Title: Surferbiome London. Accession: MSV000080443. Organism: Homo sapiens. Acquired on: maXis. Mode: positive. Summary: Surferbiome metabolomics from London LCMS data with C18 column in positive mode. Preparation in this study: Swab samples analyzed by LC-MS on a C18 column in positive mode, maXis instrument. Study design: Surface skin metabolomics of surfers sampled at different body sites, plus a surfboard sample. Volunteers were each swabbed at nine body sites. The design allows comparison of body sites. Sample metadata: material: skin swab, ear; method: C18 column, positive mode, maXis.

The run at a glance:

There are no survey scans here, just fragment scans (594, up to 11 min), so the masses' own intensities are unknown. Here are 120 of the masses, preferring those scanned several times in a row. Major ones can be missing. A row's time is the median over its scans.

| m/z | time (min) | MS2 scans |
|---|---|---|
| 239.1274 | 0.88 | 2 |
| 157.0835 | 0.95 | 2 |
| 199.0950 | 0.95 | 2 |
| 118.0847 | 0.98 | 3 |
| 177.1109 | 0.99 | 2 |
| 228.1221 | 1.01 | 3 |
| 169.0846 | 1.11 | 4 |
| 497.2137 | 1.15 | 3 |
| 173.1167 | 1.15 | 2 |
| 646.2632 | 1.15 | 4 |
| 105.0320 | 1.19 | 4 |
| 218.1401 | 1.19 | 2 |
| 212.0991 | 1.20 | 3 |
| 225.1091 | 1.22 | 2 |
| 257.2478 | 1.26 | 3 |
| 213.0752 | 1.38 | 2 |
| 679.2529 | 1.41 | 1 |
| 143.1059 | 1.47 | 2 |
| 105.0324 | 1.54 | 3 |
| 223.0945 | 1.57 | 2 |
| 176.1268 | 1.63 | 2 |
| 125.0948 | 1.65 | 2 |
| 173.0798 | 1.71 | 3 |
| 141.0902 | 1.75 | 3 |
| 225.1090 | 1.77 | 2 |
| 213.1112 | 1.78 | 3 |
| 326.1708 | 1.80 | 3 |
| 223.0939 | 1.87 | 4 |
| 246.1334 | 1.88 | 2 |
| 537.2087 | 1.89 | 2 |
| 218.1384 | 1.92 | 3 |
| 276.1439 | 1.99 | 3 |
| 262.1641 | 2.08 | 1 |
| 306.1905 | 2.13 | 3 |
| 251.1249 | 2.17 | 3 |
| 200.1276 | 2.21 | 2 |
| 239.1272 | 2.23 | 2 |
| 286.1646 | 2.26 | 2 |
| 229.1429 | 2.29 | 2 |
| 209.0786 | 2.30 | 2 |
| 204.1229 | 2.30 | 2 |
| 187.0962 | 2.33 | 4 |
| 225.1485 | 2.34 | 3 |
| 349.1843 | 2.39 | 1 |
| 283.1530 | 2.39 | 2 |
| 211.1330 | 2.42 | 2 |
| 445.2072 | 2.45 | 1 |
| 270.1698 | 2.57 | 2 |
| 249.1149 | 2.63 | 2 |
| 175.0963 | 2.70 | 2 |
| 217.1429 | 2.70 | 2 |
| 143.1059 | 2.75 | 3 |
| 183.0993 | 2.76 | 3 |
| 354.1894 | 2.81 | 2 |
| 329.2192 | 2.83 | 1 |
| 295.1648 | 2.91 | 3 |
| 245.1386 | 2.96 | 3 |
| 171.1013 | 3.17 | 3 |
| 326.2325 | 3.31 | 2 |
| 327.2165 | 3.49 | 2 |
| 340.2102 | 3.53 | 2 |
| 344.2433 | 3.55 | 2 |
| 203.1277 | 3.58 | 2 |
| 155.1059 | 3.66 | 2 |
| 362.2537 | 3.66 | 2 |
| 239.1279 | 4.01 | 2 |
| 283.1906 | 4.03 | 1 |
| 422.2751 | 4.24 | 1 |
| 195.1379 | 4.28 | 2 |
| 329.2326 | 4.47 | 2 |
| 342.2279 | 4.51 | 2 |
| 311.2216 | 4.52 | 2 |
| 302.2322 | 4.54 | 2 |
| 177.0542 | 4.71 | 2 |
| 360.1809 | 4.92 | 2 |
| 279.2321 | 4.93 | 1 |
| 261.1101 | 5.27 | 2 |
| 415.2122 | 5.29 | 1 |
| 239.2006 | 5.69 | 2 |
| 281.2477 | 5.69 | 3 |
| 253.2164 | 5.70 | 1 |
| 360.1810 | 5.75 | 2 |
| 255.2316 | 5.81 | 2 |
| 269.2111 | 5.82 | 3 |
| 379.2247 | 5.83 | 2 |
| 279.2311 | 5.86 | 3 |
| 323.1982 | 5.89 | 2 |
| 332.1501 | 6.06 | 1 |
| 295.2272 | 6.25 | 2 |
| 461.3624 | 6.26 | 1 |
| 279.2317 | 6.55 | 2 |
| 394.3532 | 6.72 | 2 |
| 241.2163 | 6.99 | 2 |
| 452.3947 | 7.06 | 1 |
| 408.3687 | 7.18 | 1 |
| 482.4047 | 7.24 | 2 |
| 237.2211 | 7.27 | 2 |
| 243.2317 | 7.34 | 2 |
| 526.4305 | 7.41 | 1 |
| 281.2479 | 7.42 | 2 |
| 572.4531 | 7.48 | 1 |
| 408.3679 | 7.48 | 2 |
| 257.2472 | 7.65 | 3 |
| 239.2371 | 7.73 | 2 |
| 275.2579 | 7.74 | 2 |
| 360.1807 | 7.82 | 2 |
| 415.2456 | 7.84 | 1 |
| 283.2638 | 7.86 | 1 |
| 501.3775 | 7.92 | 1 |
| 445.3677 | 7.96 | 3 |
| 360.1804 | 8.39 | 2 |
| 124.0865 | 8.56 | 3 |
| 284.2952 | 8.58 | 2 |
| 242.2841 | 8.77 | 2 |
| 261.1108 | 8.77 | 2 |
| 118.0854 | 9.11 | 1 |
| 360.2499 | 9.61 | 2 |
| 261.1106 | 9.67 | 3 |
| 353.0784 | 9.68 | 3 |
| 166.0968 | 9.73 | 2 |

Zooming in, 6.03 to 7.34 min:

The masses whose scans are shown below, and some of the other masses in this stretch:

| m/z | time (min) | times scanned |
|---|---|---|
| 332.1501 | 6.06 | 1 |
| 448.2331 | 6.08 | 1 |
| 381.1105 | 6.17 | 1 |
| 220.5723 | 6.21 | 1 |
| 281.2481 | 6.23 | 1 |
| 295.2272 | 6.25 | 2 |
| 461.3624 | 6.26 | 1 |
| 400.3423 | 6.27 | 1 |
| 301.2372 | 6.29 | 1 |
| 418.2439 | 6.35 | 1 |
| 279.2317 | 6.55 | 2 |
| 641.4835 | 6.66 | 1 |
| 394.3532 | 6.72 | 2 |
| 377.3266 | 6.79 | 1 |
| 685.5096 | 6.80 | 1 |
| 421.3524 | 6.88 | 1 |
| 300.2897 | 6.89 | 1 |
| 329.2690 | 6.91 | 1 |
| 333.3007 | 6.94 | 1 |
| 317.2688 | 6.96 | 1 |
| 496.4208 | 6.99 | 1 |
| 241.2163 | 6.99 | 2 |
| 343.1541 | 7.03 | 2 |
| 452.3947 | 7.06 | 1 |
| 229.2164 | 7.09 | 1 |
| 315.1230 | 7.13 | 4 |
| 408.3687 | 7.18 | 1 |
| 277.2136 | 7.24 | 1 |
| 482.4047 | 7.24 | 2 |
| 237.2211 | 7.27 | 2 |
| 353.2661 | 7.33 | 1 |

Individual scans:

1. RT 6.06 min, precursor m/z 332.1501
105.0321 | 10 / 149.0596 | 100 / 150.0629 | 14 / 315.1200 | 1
Likely Diethylene glycol dibenzoate, O=C(OCCOCCOC(=O)c1ccccc1)c1ccccc1 or a close isomer (C18H18O5, [M+NH4]+). Confidence 0.89. Likely class: Benzene and substituted derivatives.
Peaks:
m/z 149.0596 C9H9O2+
Candidates for C18H18O5 [M+NH4]+, with the chance of each:
Diethylene glycol dibenzoate, O=C(OCCOCCOC(=O)c1ccccc1)c1ccccc1 49%
something else 51%

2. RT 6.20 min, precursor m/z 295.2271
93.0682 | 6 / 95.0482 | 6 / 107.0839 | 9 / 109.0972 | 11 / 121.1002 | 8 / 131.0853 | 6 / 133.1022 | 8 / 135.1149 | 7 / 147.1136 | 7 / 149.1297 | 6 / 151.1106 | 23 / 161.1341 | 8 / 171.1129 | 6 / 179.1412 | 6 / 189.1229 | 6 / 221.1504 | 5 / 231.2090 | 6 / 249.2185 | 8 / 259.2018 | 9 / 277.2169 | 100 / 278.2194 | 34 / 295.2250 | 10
Composition C18H31O3+; not identified further. A better scan would help confirm this.

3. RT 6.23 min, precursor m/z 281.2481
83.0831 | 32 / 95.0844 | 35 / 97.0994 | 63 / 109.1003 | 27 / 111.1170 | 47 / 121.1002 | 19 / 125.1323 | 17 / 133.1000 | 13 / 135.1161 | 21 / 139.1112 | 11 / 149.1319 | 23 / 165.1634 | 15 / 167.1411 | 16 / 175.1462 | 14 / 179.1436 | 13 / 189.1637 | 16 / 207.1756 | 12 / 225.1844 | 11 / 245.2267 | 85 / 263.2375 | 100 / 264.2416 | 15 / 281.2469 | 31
C18H33O2+; most likely C18H32O2 as [M+H]+. No structure assigned. Confidence 0.83. Likely class: Fatty Acyls.
Peaks:
m/z 281.2469 C18H33O2+ (precursor)
m/z 263.2375 C18H31O+ loss of H2O
m/z 245.2267 C18H29+ loss of 2 H2O
m/z 225.1844 C14H25O2+ loss of C4H8
m/z 165.1634 C12H21+
m/z 149.1319 C11H17+
m/z 139.1112 C9H15O+
m/z 135.1161 C10H15+
m/z 133.1000 C10H13+
m/z 125.1323 C9H17+
m/z 121.1002 C9H13+
m/z 111.1170 C8H15+
m/z 109.1003 C8H13+
m/z 95.0844 C7H11+

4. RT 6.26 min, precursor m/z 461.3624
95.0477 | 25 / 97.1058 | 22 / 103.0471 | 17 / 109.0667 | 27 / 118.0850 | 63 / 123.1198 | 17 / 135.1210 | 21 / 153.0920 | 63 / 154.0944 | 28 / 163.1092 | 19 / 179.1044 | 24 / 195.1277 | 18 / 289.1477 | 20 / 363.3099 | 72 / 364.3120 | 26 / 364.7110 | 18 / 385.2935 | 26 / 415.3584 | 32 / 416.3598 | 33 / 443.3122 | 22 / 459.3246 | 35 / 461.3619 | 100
Ion formula probably C29H49O4+. A better scan would help confirm this. Much of the strong signal is not assigned to this ion.

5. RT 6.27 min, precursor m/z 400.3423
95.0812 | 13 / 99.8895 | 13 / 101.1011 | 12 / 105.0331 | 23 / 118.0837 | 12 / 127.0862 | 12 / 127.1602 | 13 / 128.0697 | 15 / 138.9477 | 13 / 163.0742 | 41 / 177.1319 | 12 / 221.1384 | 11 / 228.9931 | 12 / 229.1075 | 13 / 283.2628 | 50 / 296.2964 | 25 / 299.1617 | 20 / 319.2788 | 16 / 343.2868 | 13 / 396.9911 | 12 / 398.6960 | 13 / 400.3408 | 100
Composition C23H46NO4+; not identified further.

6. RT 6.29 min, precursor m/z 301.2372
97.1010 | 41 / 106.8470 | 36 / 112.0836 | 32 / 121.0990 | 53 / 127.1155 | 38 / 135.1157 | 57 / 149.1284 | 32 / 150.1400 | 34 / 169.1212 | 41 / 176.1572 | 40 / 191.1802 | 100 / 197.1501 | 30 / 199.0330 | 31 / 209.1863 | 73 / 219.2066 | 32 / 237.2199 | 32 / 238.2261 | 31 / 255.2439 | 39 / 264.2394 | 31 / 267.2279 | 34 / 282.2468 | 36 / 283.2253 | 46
Ion formula probably C17H33O4+. Much of the strong signal is not assigned to this ion.

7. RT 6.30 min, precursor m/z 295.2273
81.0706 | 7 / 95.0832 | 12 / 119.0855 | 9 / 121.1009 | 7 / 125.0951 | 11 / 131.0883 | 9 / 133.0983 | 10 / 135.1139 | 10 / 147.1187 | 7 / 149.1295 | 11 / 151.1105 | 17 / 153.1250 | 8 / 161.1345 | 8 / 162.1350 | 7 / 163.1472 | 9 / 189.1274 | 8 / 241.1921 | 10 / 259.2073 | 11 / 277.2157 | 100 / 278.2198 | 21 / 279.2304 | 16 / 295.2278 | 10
Composition C18H31O3+; not identified further. Confidence 1.00.
Peaks:
m/z 295.2278 C18H31O3+ (precursor)
m/z 277.2157 C18H29O2+ loss of H2O
m/z 163.1472 C12H19+
m/z 151.1105 C10H15O+
m/z 125.0951 C8H13O+
m/z 121.1009 C9H13+
m/z 119.0855 C9H11+

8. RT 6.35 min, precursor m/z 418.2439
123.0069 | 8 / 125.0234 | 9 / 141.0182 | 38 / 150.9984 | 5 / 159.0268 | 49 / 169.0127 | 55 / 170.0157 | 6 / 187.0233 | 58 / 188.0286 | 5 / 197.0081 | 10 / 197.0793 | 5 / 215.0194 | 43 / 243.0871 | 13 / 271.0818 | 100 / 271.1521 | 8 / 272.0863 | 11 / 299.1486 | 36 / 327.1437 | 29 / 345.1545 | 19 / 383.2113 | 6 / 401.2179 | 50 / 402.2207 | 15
C20H36NO8+; most likely C20H32O8 as [M+NH4]+. No structure assigned. Confidence 0.94. Likely class: Carboxylic acids and derivatives.
Peaks:
m/z 401.2179 C20H33O8+ loss of NH3
m/z 345.1545 C16H25O8+ loss of C4H11N
m/z 299.1486 C15H23O6+
m/z 271.1521 C14H23O5+
m/z 197.0793 C10H13O4+
m/z 197.0081 C8H5O6+
m/z 187.0233 C7H7O6+
m/z 169.0127 C7H5O5+
m/z 141.0182 C6H5O4+
m/z 125.0234 C6H5O3+

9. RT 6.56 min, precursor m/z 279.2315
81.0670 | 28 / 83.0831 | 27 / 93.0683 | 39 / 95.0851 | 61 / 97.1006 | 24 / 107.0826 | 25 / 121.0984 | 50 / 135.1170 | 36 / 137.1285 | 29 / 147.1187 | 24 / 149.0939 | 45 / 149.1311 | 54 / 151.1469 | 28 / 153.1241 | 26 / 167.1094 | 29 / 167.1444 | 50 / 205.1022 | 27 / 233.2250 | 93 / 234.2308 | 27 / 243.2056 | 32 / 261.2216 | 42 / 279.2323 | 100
Composition C18H31O2+; not identified further. A better scan would help confirm this. Much of the strong signal is not assigned to this ion.

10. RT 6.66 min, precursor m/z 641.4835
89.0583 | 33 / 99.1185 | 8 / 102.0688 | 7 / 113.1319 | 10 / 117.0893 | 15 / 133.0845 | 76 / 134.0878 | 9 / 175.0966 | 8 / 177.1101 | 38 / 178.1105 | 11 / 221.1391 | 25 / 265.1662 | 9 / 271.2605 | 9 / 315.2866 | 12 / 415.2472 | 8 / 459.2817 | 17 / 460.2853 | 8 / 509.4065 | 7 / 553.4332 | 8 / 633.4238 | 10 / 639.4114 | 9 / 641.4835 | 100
Ion formula probably C33H69O11+. A better scan would help confirm this.

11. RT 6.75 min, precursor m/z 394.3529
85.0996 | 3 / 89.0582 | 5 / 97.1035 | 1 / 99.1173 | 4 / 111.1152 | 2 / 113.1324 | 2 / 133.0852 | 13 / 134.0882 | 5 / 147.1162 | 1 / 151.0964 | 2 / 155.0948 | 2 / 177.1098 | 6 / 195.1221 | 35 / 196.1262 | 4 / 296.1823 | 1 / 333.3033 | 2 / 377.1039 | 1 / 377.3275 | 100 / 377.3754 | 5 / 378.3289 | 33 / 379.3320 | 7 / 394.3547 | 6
Ion formula probably C21H48NO5+. The call may need more than this one scan.

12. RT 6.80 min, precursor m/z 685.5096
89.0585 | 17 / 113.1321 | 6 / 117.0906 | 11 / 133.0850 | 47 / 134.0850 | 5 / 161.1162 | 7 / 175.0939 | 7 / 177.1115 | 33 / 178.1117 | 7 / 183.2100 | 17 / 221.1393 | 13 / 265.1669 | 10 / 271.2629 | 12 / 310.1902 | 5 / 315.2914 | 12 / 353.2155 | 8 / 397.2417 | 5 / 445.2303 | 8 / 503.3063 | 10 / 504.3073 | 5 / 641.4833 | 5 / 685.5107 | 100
C35H73O12+; most likely C35H72O12 as [M+H]+. No structure assigned. Confidence 0.80. Likely class: Organooxygen compounds.
Peaks:
m/z 685.5107 C35H73O12+ (precursor)
m/z 641.4833 C33H69O11+ loss of C2H4O
m/z 503.3063 C22H47O12+
m/z 397.2417 C18H37O9+
m/z 353.2155 C16H33O8+
m/z 310.1902 C21H26O2+•
m/z 271.2629 C17H35O2+
m/z 183.2100 C13H27+
m/z 177.1115 C8H17O4+
m/z 161.1162 C8H17O3+
m/z 133.0850 C6H13O3+
m/z 117.0906 C6H13O2+
m/z 113.1321 C8H17+
m/z 89.0585 C4H9O2+
Candidates for C35H72O12 [M+H]+, with the chance of each:
CCCCCCCCCCCCCOCCOCCOCCOCCOCCOCCOCCOCCOCCOCCOCCO 32%
something else 68%

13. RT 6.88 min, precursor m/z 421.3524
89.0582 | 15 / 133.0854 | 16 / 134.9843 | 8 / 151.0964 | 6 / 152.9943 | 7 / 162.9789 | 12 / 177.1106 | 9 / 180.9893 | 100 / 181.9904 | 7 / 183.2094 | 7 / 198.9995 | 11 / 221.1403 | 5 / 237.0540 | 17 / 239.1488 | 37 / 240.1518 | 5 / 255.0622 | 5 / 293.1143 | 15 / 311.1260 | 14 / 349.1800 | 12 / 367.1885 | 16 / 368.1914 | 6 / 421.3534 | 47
C23H49O6+; most likely C23H48O6 as [M+H]+. No structure assigned. Much of the strong signal is not assigned to this ion.

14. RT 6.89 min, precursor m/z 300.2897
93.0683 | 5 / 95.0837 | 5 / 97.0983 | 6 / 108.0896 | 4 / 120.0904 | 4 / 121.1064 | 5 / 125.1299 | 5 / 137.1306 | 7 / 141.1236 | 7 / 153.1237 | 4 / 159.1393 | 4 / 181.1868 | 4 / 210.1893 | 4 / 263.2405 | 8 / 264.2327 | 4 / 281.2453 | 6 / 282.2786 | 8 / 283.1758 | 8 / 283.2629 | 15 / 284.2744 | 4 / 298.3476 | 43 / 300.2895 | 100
Composition C18H38NO2+; not identified further.

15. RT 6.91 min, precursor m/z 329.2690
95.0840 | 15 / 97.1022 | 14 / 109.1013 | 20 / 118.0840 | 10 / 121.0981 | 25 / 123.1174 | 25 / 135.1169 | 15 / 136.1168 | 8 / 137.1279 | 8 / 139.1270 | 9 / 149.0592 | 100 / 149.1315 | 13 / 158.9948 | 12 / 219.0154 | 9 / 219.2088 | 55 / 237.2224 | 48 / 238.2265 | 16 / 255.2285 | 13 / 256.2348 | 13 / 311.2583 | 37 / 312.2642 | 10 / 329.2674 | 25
Composition C19H37O4+; not identified further. A better scan would help confirm this.

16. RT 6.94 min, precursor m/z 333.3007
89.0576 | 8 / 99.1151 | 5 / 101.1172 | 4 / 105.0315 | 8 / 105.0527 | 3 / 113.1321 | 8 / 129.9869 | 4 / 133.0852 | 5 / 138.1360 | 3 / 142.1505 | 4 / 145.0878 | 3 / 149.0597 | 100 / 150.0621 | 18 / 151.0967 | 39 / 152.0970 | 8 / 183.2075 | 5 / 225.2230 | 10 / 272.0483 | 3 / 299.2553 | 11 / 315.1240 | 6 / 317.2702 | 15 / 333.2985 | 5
Ion formula probably C19H41O4+.

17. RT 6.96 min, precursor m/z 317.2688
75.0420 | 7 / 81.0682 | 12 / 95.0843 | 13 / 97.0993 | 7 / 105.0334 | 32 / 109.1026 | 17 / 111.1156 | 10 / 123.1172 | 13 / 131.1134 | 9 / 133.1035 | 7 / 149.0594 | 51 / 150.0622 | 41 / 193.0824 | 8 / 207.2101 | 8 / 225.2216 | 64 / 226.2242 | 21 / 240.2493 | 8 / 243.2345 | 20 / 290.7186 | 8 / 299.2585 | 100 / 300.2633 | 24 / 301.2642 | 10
A weak lead: MG 15:0, C18H36O4, [M+H]+.

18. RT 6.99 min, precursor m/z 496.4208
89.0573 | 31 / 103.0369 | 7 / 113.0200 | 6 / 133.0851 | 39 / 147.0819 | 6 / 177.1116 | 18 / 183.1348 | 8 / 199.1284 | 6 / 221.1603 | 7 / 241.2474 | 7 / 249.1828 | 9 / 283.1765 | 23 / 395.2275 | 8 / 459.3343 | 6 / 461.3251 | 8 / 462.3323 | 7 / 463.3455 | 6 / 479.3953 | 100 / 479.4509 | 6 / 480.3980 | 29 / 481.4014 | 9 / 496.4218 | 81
C26H58NO7+; most likely C26H54O7 as [M+NH4]+. No structure assigned. Confidence 0.75.
Peaks:
m/z 496.4218 C26H58NO7+ (precursor)
m/z 479.3953 C26H55O7+ loss of NH3
m/z 249.1828 C16H25O2+
Candidates for C26H54O7 [M+NH4]+, with the chance of each:
3,6,9,12,15,18-Hexaoxadotriacontan-1-ol, CCCCCCCCCCCCCCOCCOCCOCCOCCOCCOCCO 38%
something else 62%

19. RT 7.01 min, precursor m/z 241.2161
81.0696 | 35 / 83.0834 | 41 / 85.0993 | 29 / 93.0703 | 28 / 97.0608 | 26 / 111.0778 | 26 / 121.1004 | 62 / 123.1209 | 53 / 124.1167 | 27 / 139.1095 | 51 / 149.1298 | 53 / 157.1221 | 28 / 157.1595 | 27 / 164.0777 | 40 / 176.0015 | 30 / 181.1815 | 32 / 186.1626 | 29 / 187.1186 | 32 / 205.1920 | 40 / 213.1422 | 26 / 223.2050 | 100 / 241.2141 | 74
Composition C15H29O2+; not identified further. Much of the strong signal is not assigned to this ion.

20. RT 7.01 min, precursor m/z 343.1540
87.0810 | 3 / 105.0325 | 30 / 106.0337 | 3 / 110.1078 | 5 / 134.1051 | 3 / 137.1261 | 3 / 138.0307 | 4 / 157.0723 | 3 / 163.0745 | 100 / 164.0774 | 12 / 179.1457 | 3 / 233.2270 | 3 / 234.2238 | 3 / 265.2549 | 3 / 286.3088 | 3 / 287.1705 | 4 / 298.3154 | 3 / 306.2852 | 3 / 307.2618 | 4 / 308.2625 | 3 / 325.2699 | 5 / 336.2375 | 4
[M+H]+ of C20H22O5; a weak lead is Di(propylene glycol) dibenzoate, CC(COCC(C)OC(=O)c1ccccc1)OC(=O)c1ccccc1 or something close to it. A better scan would help confirm this. Confidence 0.69.
Peaks:
m/z 163.0745 C10H11O2+
m/z 105.0325 C7H5O+
Candidates for C20H22O5 [M+H]+, with the chance of each:
Di(propylene glycol) dibenzoate, CC(COCC(C)OC(=O)c1ccccc1)OC(=O)c1ccccc1 39%
2-(2-benzoyloxypropoxy)propyl benzoate, CC(COC(=O)c1ccccc1)OCC(C)OC(=O)c1ccccc1 8%
3-(3-benzoyloxypropoxy)propyl benzoate, O=C(OCCCOCCCOC(=O)c1ccccc1)c1ccccc1 7%
something else 46%

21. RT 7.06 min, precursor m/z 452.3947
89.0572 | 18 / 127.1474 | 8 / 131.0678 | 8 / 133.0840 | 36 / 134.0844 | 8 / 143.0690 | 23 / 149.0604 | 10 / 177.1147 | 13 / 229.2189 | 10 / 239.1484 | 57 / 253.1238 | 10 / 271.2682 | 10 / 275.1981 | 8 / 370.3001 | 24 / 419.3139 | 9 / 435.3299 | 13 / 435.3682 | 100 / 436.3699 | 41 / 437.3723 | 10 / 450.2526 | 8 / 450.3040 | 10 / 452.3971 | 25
C24H54NO6+; most likely C24H50O6 as [M+NH4]+. No structure assigned. Confidence 0.75.
Peaks:
m/z 452.3971 C24H54NO6+ (precursor)
m/z 435.3682 C24H51O6+ loss of NH3
m/z 239.1484 C10H23O6+
m/z 143.0690 C7H11O3+
m/z 127.1474 C9H19+
Candidates for C24H50O6 [M+NH4]+, with the chance of each:
CCCCCCCCCCCCCCOCCOCCOCCOCCOCCO 48%
something else 52%

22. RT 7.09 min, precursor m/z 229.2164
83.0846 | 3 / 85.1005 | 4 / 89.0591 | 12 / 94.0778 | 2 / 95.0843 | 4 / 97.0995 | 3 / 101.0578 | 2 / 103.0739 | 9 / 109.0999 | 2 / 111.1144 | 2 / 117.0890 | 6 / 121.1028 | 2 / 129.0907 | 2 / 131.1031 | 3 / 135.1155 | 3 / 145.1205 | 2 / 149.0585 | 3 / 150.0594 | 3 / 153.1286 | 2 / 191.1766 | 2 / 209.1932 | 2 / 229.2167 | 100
Composition C14H29O2+; not identified further.

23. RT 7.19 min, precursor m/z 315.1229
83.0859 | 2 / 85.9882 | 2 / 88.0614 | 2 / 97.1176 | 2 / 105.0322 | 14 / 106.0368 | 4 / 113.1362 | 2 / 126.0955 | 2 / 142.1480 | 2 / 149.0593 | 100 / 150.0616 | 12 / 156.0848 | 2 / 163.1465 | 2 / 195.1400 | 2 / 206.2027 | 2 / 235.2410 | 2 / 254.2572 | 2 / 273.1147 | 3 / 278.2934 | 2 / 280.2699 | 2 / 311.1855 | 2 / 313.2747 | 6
C18H19O5+; most likely C18H18O5 as [M+H]+. No structure assigned. A better scan would help confirm this. Confidence 0.76.
Peaks:
m/z 149.0593 C9H9O2+
m/z 105.0322 C7H5O+
Candidates for C18H18O5 [M+H]+, with the chance of each:
Diethylene glycol dibenzoate, O=C(OCCOCCOC(=O)c1ccccc1)c1ccccc1 33%
something else 67%

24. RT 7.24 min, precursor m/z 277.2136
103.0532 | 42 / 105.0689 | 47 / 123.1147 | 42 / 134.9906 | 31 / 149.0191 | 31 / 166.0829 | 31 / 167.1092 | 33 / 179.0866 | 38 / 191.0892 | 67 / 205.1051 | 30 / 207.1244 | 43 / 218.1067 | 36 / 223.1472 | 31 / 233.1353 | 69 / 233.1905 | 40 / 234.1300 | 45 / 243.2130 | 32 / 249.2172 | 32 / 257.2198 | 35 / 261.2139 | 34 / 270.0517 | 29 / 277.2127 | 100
Composition C16H30NaO2+; not identified further. This ion alone may not settle the call. Much of the strong signal is not assigned to this ion.

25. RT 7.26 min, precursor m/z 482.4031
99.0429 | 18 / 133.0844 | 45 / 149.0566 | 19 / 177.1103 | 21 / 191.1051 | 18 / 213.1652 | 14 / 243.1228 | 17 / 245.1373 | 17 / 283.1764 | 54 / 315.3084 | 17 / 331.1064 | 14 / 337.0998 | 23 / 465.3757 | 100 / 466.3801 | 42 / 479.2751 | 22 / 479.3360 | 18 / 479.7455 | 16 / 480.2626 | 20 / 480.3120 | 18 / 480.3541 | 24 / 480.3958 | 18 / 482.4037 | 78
Ion formula probably C25H56NO7+. A better scan would help confirm this.

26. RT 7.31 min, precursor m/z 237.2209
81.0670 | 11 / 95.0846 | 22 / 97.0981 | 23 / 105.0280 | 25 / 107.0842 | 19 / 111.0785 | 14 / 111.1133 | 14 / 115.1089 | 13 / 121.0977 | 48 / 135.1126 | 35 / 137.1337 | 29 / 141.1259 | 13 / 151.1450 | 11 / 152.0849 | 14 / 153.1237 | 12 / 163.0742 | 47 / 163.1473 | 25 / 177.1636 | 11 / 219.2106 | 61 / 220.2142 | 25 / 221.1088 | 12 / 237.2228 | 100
Small ions: 163.1473 C12H19+, 95.0846 C7H11+. No confident formula. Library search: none.

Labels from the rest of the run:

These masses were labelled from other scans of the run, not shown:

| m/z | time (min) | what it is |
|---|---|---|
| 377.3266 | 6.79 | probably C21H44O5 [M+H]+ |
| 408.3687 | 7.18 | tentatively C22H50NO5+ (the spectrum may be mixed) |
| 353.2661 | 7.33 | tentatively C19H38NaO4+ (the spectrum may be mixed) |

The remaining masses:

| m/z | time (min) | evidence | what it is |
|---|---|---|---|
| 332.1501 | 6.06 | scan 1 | likely Diethylene glycol dibenzoate or an isomer, C18H18O5 [M+NH4]+, usually a lab contaminant |
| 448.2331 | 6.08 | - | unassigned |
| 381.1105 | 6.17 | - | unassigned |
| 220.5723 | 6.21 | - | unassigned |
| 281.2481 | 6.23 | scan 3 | probably C18H32O2 [M+H]+ |
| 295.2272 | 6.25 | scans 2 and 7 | probably C18H31O3+ |
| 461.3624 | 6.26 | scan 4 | tentatively C29H49O4+ (the spectrum may be mixed) |
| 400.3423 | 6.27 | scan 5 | probably C23H46NO4+ |
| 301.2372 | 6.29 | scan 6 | tentatively C17H33O4+ (the spectrum may be mixed) |
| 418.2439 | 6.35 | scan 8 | probably C20H32O8 [M+NH4]+ |
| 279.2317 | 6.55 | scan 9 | probably C18H31O2+ (the spectrum may be mixed) |
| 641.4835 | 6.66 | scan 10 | tentatively C33H69O11+ |
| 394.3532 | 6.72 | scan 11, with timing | probably [M+NH4]+ of the molecule that gives 377.3266 (C21H44O5) |
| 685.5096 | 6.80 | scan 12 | probably C35H72O12 [M+H]+ |
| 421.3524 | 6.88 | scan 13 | probably C23H48O6 [M+H]+ (the spectrum may be mixed) |
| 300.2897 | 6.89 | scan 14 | probably C18H38NO2+ |
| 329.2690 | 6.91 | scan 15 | probably C19H37O4+ |
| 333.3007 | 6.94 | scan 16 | tentatively C19H41O4+ |
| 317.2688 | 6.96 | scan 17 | tentatively MG 15:0, C18H36O4 [M+H]+ |
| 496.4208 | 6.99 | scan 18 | probably C26H54O7 [M+NH4]+ |
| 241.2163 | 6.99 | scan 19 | probably C15H29O2+ (the spectrum may be mixed) |
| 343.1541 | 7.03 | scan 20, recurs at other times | tentatively Di(propylene glycol) dibenzoate or an isomer, C20H22O5 [M+H]+, usually a lab contaminant (perhaps background, or a peak's tail) |
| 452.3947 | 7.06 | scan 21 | probably C24H50O6 [M+NH4]+ |
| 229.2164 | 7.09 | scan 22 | probably C14H29O2+ |
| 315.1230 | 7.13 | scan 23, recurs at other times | probably C18H18O5 [M+H]+ (perhaps background, or a peak's tail) |
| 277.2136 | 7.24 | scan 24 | probably C16H30NaO2+ (the spectrum may be mixed) |
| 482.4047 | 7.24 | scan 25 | tentatively C25H56NO7+ |
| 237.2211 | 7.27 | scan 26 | unassigned |

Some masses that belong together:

- At 6.79 min, 2 masses probably come from one molecule, C21H44O5: 377.3266 [M+H]+ and 394.3532 [M+NH4]+.